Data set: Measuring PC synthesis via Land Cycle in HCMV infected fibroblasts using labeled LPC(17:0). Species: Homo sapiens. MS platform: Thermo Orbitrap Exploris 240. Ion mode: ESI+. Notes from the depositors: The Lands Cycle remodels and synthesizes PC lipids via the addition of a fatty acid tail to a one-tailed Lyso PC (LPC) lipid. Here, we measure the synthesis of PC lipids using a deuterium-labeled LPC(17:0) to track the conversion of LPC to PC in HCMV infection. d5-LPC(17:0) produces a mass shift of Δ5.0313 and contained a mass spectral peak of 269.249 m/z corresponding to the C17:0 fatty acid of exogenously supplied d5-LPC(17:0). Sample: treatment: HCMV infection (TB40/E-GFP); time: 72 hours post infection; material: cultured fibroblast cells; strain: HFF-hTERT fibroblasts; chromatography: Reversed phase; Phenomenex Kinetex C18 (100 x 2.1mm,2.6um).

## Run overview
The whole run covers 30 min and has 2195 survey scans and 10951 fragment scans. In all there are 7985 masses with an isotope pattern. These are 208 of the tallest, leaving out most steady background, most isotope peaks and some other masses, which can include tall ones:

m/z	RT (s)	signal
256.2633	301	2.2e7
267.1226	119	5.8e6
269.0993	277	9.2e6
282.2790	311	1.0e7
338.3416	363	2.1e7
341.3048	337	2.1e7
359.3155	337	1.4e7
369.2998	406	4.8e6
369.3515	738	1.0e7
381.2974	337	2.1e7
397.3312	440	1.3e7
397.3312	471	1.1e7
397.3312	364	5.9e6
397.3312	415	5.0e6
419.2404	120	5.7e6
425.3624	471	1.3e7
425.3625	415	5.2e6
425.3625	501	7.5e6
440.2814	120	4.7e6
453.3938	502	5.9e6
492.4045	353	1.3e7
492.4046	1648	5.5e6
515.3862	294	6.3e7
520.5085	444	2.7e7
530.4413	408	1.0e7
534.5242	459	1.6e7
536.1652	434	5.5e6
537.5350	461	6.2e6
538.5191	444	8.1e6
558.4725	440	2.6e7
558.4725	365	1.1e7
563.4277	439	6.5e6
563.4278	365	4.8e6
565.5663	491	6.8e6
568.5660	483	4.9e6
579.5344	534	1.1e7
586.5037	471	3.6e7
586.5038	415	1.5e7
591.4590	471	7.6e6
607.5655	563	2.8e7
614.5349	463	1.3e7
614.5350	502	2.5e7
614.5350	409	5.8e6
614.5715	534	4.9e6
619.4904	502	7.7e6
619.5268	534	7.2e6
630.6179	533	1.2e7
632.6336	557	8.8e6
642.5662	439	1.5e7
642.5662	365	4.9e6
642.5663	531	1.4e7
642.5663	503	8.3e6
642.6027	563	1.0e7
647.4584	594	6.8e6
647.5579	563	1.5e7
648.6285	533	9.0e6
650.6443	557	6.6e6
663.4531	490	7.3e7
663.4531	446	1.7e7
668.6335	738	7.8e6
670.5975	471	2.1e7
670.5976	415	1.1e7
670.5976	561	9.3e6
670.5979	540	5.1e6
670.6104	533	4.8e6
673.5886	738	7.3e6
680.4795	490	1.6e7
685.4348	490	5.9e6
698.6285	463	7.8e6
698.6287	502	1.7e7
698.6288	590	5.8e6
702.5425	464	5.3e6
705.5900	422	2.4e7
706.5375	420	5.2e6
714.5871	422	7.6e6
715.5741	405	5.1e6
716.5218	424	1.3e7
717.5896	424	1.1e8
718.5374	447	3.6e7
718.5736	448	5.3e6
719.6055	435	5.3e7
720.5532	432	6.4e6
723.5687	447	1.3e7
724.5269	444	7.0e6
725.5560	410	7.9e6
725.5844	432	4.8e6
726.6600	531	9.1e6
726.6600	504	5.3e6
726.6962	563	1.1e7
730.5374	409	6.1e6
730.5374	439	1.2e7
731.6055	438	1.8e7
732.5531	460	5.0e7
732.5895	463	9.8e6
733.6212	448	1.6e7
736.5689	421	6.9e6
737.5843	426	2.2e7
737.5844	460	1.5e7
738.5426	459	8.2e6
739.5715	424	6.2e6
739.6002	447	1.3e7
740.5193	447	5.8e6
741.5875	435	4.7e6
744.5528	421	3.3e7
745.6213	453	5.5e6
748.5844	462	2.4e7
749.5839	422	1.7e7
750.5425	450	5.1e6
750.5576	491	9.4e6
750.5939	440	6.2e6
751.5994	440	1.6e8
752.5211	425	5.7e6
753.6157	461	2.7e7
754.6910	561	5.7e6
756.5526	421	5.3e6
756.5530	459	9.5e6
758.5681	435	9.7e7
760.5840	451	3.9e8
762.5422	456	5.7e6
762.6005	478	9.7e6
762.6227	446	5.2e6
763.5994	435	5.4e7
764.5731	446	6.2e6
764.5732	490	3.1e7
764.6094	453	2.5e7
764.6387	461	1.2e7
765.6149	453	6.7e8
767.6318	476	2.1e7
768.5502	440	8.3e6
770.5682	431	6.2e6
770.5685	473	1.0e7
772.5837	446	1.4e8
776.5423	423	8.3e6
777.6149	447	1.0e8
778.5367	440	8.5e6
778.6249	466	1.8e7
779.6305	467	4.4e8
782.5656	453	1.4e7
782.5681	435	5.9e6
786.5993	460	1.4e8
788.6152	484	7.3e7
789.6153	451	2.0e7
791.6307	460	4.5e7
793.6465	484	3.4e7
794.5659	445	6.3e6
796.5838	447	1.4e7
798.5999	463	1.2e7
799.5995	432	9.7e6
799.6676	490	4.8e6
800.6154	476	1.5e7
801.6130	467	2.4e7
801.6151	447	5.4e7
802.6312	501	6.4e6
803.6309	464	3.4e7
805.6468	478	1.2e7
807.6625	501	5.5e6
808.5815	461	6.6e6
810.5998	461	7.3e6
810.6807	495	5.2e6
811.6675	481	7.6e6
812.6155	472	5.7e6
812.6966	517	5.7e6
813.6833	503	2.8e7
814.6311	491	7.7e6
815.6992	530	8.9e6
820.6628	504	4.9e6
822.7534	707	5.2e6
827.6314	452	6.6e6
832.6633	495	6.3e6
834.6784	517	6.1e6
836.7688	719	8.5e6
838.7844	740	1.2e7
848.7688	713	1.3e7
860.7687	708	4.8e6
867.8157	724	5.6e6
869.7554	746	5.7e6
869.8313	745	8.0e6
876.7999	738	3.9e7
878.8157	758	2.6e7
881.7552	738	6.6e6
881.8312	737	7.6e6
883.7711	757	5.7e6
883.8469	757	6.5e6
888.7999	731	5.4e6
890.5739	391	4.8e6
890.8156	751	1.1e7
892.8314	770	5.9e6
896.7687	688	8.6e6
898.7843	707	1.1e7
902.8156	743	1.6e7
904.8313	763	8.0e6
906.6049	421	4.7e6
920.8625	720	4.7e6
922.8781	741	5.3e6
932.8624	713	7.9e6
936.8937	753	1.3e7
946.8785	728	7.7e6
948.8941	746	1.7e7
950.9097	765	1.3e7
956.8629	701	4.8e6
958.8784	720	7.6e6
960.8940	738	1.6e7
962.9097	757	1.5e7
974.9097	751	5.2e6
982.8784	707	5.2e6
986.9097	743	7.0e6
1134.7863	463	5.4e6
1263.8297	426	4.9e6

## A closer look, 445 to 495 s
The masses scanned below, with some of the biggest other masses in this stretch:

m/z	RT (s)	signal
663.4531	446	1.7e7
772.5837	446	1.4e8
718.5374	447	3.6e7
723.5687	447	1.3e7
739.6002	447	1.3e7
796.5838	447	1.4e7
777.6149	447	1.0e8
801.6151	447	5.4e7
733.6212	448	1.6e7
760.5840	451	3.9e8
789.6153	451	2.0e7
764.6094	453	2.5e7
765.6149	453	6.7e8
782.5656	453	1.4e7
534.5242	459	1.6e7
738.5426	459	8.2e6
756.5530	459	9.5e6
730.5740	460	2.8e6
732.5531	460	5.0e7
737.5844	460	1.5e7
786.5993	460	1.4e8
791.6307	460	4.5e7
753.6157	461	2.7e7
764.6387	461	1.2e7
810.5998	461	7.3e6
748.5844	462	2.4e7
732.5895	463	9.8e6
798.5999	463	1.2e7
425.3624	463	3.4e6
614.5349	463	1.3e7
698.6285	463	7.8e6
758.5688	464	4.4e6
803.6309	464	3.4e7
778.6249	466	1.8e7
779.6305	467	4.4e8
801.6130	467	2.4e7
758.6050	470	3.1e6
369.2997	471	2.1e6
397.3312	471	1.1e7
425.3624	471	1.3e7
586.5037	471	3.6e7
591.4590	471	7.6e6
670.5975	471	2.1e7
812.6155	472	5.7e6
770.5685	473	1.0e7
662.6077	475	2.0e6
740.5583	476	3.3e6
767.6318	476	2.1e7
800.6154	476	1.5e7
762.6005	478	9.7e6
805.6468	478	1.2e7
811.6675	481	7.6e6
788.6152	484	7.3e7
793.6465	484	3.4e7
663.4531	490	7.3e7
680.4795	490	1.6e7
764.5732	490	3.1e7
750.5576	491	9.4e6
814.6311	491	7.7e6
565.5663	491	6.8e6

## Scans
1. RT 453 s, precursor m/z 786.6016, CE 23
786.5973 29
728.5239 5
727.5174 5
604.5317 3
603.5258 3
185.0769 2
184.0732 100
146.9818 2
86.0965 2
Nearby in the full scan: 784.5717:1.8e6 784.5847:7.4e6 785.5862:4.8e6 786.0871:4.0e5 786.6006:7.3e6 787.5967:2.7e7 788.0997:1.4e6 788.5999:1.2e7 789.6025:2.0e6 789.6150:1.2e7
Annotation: The ion is C44H85NO8P+.
Peak assignments:
m/z 184.0732 C5H15NO4P+
m/z 728.5239 C40H75NO8P+
m/z 786.5973 C44H85NO8P+ precursor

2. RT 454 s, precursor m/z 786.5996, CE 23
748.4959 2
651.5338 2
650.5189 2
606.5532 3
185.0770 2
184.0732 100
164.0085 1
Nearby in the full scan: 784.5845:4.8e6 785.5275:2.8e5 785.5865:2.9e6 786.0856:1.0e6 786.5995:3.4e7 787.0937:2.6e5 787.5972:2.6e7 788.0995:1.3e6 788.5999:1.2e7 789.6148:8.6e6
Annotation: Level 3: PC 36:2 | C44H84NO8P | [M+H]+. Only the total of carbons and double bonds is known.
Peak assignments:
m/z 184.0732 C5H15NO4P+

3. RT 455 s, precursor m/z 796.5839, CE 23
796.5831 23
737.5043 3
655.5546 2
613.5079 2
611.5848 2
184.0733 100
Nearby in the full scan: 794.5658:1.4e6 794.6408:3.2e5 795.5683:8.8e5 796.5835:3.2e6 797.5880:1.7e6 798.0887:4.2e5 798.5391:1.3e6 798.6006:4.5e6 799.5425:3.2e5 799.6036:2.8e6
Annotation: The ion is C45H83NO8P+.
Peak assignments:
m/z 184.0733 C5H15NO4P+
m/z 796.5831 C45H83NO8P+ precursor

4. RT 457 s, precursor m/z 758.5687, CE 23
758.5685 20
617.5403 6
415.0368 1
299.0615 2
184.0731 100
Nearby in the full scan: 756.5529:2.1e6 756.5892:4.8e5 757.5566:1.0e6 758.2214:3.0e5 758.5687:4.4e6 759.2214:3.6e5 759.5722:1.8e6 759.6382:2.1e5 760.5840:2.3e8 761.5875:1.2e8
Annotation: Likely formula C42H80NO8P ([M+H]+, ion C42H81NO8P+).
Peak assignments:
m/z 184.0731 C5H15NO4P+
m/z 758.5685 C42H81NO8P+ precursor

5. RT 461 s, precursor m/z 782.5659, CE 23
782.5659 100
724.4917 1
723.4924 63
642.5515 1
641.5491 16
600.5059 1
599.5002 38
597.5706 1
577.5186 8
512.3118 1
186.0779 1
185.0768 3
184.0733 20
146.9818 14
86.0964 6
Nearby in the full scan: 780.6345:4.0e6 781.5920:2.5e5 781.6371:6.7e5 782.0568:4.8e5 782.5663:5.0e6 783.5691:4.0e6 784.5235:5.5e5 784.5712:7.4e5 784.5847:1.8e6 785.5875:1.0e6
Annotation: The ion is C42H82NNaO8P+.
Peak assignments:
m/z 86.0964 C5H12N+
m/z 146.9818 C2H5NaO4P+
m/z 577.5186 C37H69O4+
m/z 599.5002 C37H68NaO4+
m/z 641.5491 C40H74NaO4+
m/z 723.4924 C39H73NaO8P+
m/z 782.5659 C42H82NNaO8P+ precursor

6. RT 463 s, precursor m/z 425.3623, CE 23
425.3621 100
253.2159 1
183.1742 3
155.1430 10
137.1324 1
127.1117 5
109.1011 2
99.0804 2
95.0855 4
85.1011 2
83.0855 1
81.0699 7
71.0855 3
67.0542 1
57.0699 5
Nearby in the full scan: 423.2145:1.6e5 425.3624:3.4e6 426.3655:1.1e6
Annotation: The ion is C26H49O4+.
Peak assignments:
m/z 57.0699 C4H9+
m/z 67.0542 C5H7+
m/z 71.0855 C5H11+
m/z 81.0699 C6H9+
m/z 83.0855 C6H11+
m/z 85.1011 C6H13+
m/z 95.0855 C7H11+
m/z 99.0804 C6H11O+
m/z 109.1011 C8H13+
m/z 127.1117 C8H15O+
m/z 137.1324 C10H17+
m/z 155.1430 C10H19O+
m/z 183.1742 C12H23O+
m/z 253.2159 C16H29O2+
m/z 425.3621 C26H49O4+ precursor

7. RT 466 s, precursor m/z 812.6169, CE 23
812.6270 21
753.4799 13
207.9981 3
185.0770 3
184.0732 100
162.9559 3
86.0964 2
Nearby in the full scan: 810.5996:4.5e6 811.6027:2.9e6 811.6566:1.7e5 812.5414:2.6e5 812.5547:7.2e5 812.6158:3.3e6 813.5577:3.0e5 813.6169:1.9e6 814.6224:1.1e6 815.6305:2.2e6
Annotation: Lipid: PC 38:3 (C46H86NO8P, [M+H]+).
Peak assignments:
m/z 184.0732 C5H15NO4P+

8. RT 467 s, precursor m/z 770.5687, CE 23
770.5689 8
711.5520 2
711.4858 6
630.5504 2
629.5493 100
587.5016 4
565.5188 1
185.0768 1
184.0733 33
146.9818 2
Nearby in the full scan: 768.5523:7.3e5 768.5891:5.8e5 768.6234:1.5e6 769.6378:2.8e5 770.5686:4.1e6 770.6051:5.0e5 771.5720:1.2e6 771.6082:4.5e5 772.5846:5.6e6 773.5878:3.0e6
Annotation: Level 3: related to PC 37:4, with -C2H2 (-26.0157 Da). So [M+H]+ of C43H80NO8P. Most simply C2H2 fewer, position undetermined. The scaffold is a hypothesis.
Peak assignments:
m/z 184.0733 C5H15NO4P+
m/z 565.5188 C36H69O4+
m/z 587.5016 C38H67O4+
m/z 629.5493 C41H73O4+
m/z 770.5689 C43H81NO8P+ precursor

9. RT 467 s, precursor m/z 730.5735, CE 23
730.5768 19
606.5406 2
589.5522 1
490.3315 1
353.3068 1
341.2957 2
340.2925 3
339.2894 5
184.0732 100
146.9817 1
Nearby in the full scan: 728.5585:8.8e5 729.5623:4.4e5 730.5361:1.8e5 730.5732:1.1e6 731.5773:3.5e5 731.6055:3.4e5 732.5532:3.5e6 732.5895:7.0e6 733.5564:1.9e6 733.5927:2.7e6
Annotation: The ion is C41H81NO7P+.
Peak assignments:
m/z 184.0732 C5H15NO4P+
m/z 339.2894 C21H39O3+
m/z 730.5768 C41H81NO7P+ precursor

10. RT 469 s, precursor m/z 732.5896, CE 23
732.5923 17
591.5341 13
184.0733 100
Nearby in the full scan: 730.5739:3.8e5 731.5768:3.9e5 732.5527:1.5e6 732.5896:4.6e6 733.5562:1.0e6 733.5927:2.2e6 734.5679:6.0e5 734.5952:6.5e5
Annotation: Lipid PC O-33:1 (C41H82NO7P, [M+H]+); chains and positions are not fixed.
Peak assignments:
m/z 184.0733 C5H15NO4P+
m/z 591.5341 C38H71O4+
m/z 732.5923 C41H83NO7P+ precursor

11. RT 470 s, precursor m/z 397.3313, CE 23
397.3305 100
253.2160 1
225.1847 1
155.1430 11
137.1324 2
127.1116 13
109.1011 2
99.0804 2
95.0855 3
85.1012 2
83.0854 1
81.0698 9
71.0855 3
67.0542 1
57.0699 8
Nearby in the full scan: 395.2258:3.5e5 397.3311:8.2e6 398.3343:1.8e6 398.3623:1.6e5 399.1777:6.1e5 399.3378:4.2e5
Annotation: The ion is C24H45O4+. May be an in-source fragment.
Peak assignments:
m/z 57.0699 C4H9+
m/z 67.0542 C5H7+
m/z 71.0855 C5H11+
m/z 81.0698 C6H9+
m/z 83.0854 C6H11+
m/z 85.1012 C6H13+
m/z 95.0855 C7H11+
m/z 99.0804 C6H11O+
m/z 109.1011 C8H13+
m/z 127.1116 C8H15O+
m/z 137.1324 C10H17+
m/z 155.1430 C10H19O+
m/z 225.1847 C14H25O2+
m/z 253.2160 C16H29O2+
m/z 397.3305 C24H45O4+ precursor

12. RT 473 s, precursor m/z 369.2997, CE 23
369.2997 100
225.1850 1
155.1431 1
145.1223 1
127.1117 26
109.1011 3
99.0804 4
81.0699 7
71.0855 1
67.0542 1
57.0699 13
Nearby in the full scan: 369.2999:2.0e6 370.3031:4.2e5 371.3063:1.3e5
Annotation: The ion is C22H41O4+.
Peak assignments:
m/z 57.0699 C4H9+
m/z 71.0855 C5H11+
m/z 81.0699 C6H9+
m/z 99.0804 C6H11O+
m/z 109.1011 C8H13+
m/z 127.1117 C8H15O+
m/z 155.1431 C10H19O+
m/z 225.1850 C14H25O2+
m/z 369.2997 C22H41O4+ precursor

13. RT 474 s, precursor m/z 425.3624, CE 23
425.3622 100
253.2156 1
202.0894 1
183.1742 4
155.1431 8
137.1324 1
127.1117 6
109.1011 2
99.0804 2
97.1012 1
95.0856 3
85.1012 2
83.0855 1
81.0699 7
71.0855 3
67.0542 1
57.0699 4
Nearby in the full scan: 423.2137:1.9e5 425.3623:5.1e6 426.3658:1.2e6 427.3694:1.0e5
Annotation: The ion is C26H49O4+. May be an in-source fragment.
Peak assignments:
m/z 57.0699 C4H9+
m/z 67.0542 C5H7+
m/z 71.0855 C5H11+
m/z 81.0699 C6H9+
m/z 83.0855 C6H11+
m/z 85.1012 C6H13+
m/z 95.0856 C7H11+
m/z 97.1012 C7H13+
m/z 99.0804 C6H11O+
m/z 109.1011 C8H13+
m/z 127.1117 C8H15O+
m/z 137.1324 C10H17+
m/z 155.1431 C10H19O+
m/z 183.1742 C12H23O+
m/z 253.2156 C16H29O2+
m/z 425.3622 C26H49O4+ precursor

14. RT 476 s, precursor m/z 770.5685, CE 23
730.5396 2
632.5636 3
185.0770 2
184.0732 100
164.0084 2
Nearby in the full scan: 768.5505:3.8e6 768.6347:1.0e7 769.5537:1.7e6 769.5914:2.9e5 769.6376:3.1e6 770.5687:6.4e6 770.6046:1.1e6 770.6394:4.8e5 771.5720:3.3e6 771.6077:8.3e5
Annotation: The ion is C43H81NO8P+.
Peak assignments:
m/z 184.0732 C5H15NO4P+

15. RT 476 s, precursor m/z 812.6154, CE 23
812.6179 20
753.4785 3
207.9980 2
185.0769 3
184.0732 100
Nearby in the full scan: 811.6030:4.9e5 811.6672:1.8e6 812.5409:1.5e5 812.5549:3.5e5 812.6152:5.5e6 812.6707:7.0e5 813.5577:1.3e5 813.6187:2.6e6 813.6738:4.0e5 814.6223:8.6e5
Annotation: Likely formula C46H86NO8P ([M+H]+, ion C46H87NO8P+).
Peak assignments:
m/z 184.0732 C5H15NO4P+
m/z 812.6179 C46H87NO8P+ precursor

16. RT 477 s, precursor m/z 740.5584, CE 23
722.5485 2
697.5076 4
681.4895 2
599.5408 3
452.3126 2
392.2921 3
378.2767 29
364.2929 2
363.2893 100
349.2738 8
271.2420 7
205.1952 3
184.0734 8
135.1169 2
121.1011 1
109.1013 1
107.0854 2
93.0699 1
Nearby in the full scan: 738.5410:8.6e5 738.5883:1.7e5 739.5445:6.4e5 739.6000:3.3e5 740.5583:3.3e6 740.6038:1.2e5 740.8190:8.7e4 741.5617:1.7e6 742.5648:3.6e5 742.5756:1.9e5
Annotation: The ion is C42H79NO7P+.
Peak assignments:
m/z 184.0734 C5H15NO4P+
m/z 271.2420 C20H31+
m/z 349.2738 C22H37O3+
m/z 363.2893 C23H39O3+
m/z 378.2767 C19H41NO4P+

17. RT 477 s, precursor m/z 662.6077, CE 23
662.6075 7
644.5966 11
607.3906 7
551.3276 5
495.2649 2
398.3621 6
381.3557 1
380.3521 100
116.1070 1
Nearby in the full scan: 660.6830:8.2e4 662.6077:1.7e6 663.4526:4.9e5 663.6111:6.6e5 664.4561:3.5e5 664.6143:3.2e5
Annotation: The ion is C42H80NO4+.
Peak assignments:
m/z 380.3521 C24H46NO2+
m/z 398.3621 C24H48NO3+
m/z 644.5966 C42H78NO3+
m/z 662.6075 C42H80NO4+ precursor

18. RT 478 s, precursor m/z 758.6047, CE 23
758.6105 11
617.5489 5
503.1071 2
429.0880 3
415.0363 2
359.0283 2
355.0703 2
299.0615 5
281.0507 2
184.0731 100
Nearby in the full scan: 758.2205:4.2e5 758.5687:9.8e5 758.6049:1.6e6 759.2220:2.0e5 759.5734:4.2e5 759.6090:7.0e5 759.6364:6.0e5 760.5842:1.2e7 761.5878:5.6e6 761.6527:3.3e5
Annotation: The ion is C43H85NO7P+.
Peak assignments:
m/z 184.0731 C5H15NO4P+
m/z 617.5489 C40H73O4+
m/z 758.6105 C43H85NO7P+ precursor

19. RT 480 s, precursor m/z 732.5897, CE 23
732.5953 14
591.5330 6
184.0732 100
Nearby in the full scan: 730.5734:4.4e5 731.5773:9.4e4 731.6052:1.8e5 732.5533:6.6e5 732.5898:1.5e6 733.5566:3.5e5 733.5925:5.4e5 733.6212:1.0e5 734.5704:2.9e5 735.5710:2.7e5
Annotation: Lipid PC O-33:1 (C41H82NO7P, [M+H]+); chains and positions are not fixed.
Peak assignments:
m/z 184.0732 C5H15NO4P+
m/z 591.5330 C38H71O4+
m/z 732.5953 C41H83NO7P+ precursor

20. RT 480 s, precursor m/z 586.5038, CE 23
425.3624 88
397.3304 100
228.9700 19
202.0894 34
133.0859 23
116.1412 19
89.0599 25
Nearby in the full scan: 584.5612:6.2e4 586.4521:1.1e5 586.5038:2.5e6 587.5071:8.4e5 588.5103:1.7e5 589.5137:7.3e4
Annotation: Tentative composition C34H68NO6+.
Peak assignments:
m/z 397.3304 C24H45O4+
m/z 425.3624 C26H49O4+

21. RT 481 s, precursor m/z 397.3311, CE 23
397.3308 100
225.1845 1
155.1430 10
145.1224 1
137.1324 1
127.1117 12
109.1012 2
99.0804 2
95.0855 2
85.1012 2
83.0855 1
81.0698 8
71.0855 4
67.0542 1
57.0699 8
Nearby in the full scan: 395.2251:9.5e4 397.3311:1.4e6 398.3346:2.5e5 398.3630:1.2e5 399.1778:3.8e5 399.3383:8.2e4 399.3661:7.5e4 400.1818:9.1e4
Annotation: Elutes with scan 20, whose fragments include this mass, so it may be a piece formed before the scan. Going by this scan only: The ion is C24H45O4+. May be an in-source fragment.
Peak assignments:
m/z 57.0699 C4H9+
m/z 67.0542 C5H7+
m/z 71.0855 C5H11+
m/z 81.0698 C6H9+
m/z 83.0855 C6H11+
m/z 85.1012 C6H13+
m/z 95.0855 C7H11+
m/z 99.0804 C6H11O+
m/z 109.1012 C8H13+
m/z 127.1117 C8H15O+
m/z 137.1324 C10H17+
m/z 145.1224 C8H17O2+
m/z 155.1430 C10H19O+
m/z 225.1845 C14H25O2+
m/z 397.3308 C24H45O4+ precursor

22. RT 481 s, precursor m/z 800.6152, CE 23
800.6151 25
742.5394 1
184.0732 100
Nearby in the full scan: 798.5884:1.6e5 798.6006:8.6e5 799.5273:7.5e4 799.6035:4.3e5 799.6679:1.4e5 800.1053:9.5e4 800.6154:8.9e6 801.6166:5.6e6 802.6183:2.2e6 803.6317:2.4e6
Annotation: Likely formula C45H86NO8P ([M+H]+, ion C45H87NO8P+).
Peak assignments:
m/z 184.0732 C5H15NO4P+
m/z 800.6151 C45H87NO8P+ precursor

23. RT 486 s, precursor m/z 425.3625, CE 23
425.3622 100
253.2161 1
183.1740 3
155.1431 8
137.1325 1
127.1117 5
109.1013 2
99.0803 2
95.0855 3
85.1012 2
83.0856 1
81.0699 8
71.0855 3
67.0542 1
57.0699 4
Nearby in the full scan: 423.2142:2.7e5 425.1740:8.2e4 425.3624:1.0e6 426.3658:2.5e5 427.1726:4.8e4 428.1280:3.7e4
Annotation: Appears at about the same time as scan 20, whose fragments include this mass, so it may be a piece formed before the scan. Without that clue: The ion is C26H49O4+. May be an in-source fragment.
Peak assignments:
m/z 57.0699 C4H9+
m/z 67.0542 C5H7+
m/z 71.0855 C5H11+
m/z 81.0699 C6H9+
m/z 83.0856 C6H11+
m/z 85.1012 C6H13+
m/z 95.0855 C7H11+
m/z 99.0803 C6H11O+
m/z 109.1013 C8H13+
m/z 127.1117 C8H15O+
m/z 137.1325 C10H17+
m/z 155.1431 C10H19O+
m/z 183.1740 C12H23O+
m/z 253.2161 C16H29O2+
m/z 425.3622 C26H49O4+ precursor

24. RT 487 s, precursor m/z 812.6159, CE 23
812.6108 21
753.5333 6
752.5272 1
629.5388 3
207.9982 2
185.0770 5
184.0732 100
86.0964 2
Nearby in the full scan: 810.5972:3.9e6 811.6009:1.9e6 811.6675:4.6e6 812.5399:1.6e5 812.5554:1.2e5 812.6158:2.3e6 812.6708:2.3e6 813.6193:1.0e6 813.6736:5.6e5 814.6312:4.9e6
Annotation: Likely formula C46H86NO8P ([M+H]+, ion C46H87NO8P+). Class: Glycerophospholipids.
Peak assignments:
m/z 184.0732 C5H15NO4P+
m/z 812.6108 C46H87NO8P+ precursor

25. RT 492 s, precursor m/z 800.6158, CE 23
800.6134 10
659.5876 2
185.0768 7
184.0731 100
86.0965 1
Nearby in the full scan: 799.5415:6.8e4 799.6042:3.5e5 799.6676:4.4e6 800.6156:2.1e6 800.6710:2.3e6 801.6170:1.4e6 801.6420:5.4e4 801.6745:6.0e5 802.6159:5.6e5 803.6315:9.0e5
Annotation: Likely formula C45H86NO8P ([M+H]+, ion C45H87NO8P+).
Peak assignments:
m/z 184.0731 C5H15NO4P+
m/z 800.6134 C45H87NO8P+ precursor

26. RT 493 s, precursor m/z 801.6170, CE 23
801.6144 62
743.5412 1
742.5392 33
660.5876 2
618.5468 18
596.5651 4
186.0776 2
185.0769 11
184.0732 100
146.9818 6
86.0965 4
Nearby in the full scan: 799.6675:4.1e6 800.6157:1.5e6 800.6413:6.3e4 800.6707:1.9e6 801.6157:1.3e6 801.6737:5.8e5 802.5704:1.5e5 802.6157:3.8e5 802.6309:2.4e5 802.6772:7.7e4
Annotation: Tentative composition C45H87NO8P+.

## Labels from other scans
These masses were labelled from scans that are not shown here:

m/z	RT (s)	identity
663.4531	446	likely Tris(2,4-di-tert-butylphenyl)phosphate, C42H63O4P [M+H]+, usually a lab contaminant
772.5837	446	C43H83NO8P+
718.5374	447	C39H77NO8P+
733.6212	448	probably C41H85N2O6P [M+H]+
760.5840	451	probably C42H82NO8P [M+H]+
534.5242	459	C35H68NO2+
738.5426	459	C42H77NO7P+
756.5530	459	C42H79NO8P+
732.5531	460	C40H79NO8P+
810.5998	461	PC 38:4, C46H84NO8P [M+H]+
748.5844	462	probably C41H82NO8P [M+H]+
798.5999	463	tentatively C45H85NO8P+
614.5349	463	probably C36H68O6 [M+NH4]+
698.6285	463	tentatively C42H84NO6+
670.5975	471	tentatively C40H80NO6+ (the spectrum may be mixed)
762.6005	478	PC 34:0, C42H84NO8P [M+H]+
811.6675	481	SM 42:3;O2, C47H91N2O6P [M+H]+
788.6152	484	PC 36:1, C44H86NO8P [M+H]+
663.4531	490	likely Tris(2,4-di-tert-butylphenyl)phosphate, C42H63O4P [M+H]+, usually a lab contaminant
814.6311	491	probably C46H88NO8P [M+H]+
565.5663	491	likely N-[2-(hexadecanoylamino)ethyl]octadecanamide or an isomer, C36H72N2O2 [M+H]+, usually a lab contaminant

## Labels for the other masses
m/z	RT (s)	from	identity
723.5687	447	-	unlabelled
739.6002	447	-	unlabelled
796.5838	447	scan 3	C45H83NO8P+
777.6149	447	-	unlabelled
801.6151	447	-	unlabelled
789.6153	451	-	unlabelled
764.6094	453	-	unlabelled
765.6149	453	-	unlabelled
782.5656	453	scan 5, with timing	probably [M+Na]+ of the molecule that gives 760.5840 (C42H82NO8P)
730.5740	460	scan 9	C41H81NO7P+
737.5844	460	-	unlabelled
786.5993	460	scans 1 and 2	PC 36:2, C44H84NO8P [M+H]+
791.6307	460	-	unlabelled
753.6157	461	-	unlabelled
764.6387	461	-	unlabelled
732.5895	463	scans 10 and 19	PC O-33:1, C41H82NO7P [M+H]+
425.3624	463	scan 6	C26H49O4+
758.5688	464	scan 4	probably C42H80NO8P [M+H]+
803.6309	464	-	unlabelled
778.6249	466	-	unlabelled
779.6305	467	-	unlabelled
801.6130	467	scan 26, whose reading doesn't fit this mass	unlabelled
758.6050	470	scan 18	C43H85NO7P+
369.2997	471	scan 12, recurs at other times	C22H41O4+ (perhaps background, or a peak's tail)
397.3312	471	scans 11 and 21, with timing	C24H45O4+, probably an in-source fragment of the molecule that gives 586.5037 (tentatively C34H68NO6+)
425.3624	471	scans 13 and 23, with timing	C26H49O4+, probably an in-source fragment of the molecule that gives 586.5037 (tentatively C34H68NO6+)
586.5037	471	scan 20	tentatively C34H68NO6+
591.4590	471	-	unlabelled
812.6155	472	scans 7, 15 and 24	PC 38:3, C46H86NO8P [M+H]+
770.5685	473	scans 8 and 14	probably C43H80NO8P [M+H]+
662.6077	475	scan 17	C42H80NO4+
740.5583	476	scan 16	C42H79NO7P+
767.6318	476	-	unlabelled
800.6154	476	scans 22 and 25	probably C45H86NO8P [M+H]+
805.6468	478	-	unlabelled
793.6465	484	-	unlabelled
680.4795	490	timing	probably [M+NH4]+ of the molecule that gives 663.4531 (likely Tris(2,4-di-tert-butylphenyl)phosphate), usually a lab contaminant
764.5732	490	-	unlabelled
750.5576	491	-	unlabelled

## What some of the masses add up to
- At 451 s, 2 masses probably come from one molecule, C42H82NO8P: 760.5840 [M+H]+ and 782.5656 [M+Na]+.
- At 490 s, 2 masses probably come from one molecule, likely Tris(2,4-di-tert-butylphenyl)phosphate (C42H63O4P), usually a lab contaminant: 663.4531 [M+H]+ and 680.4795 [M+NH4]+.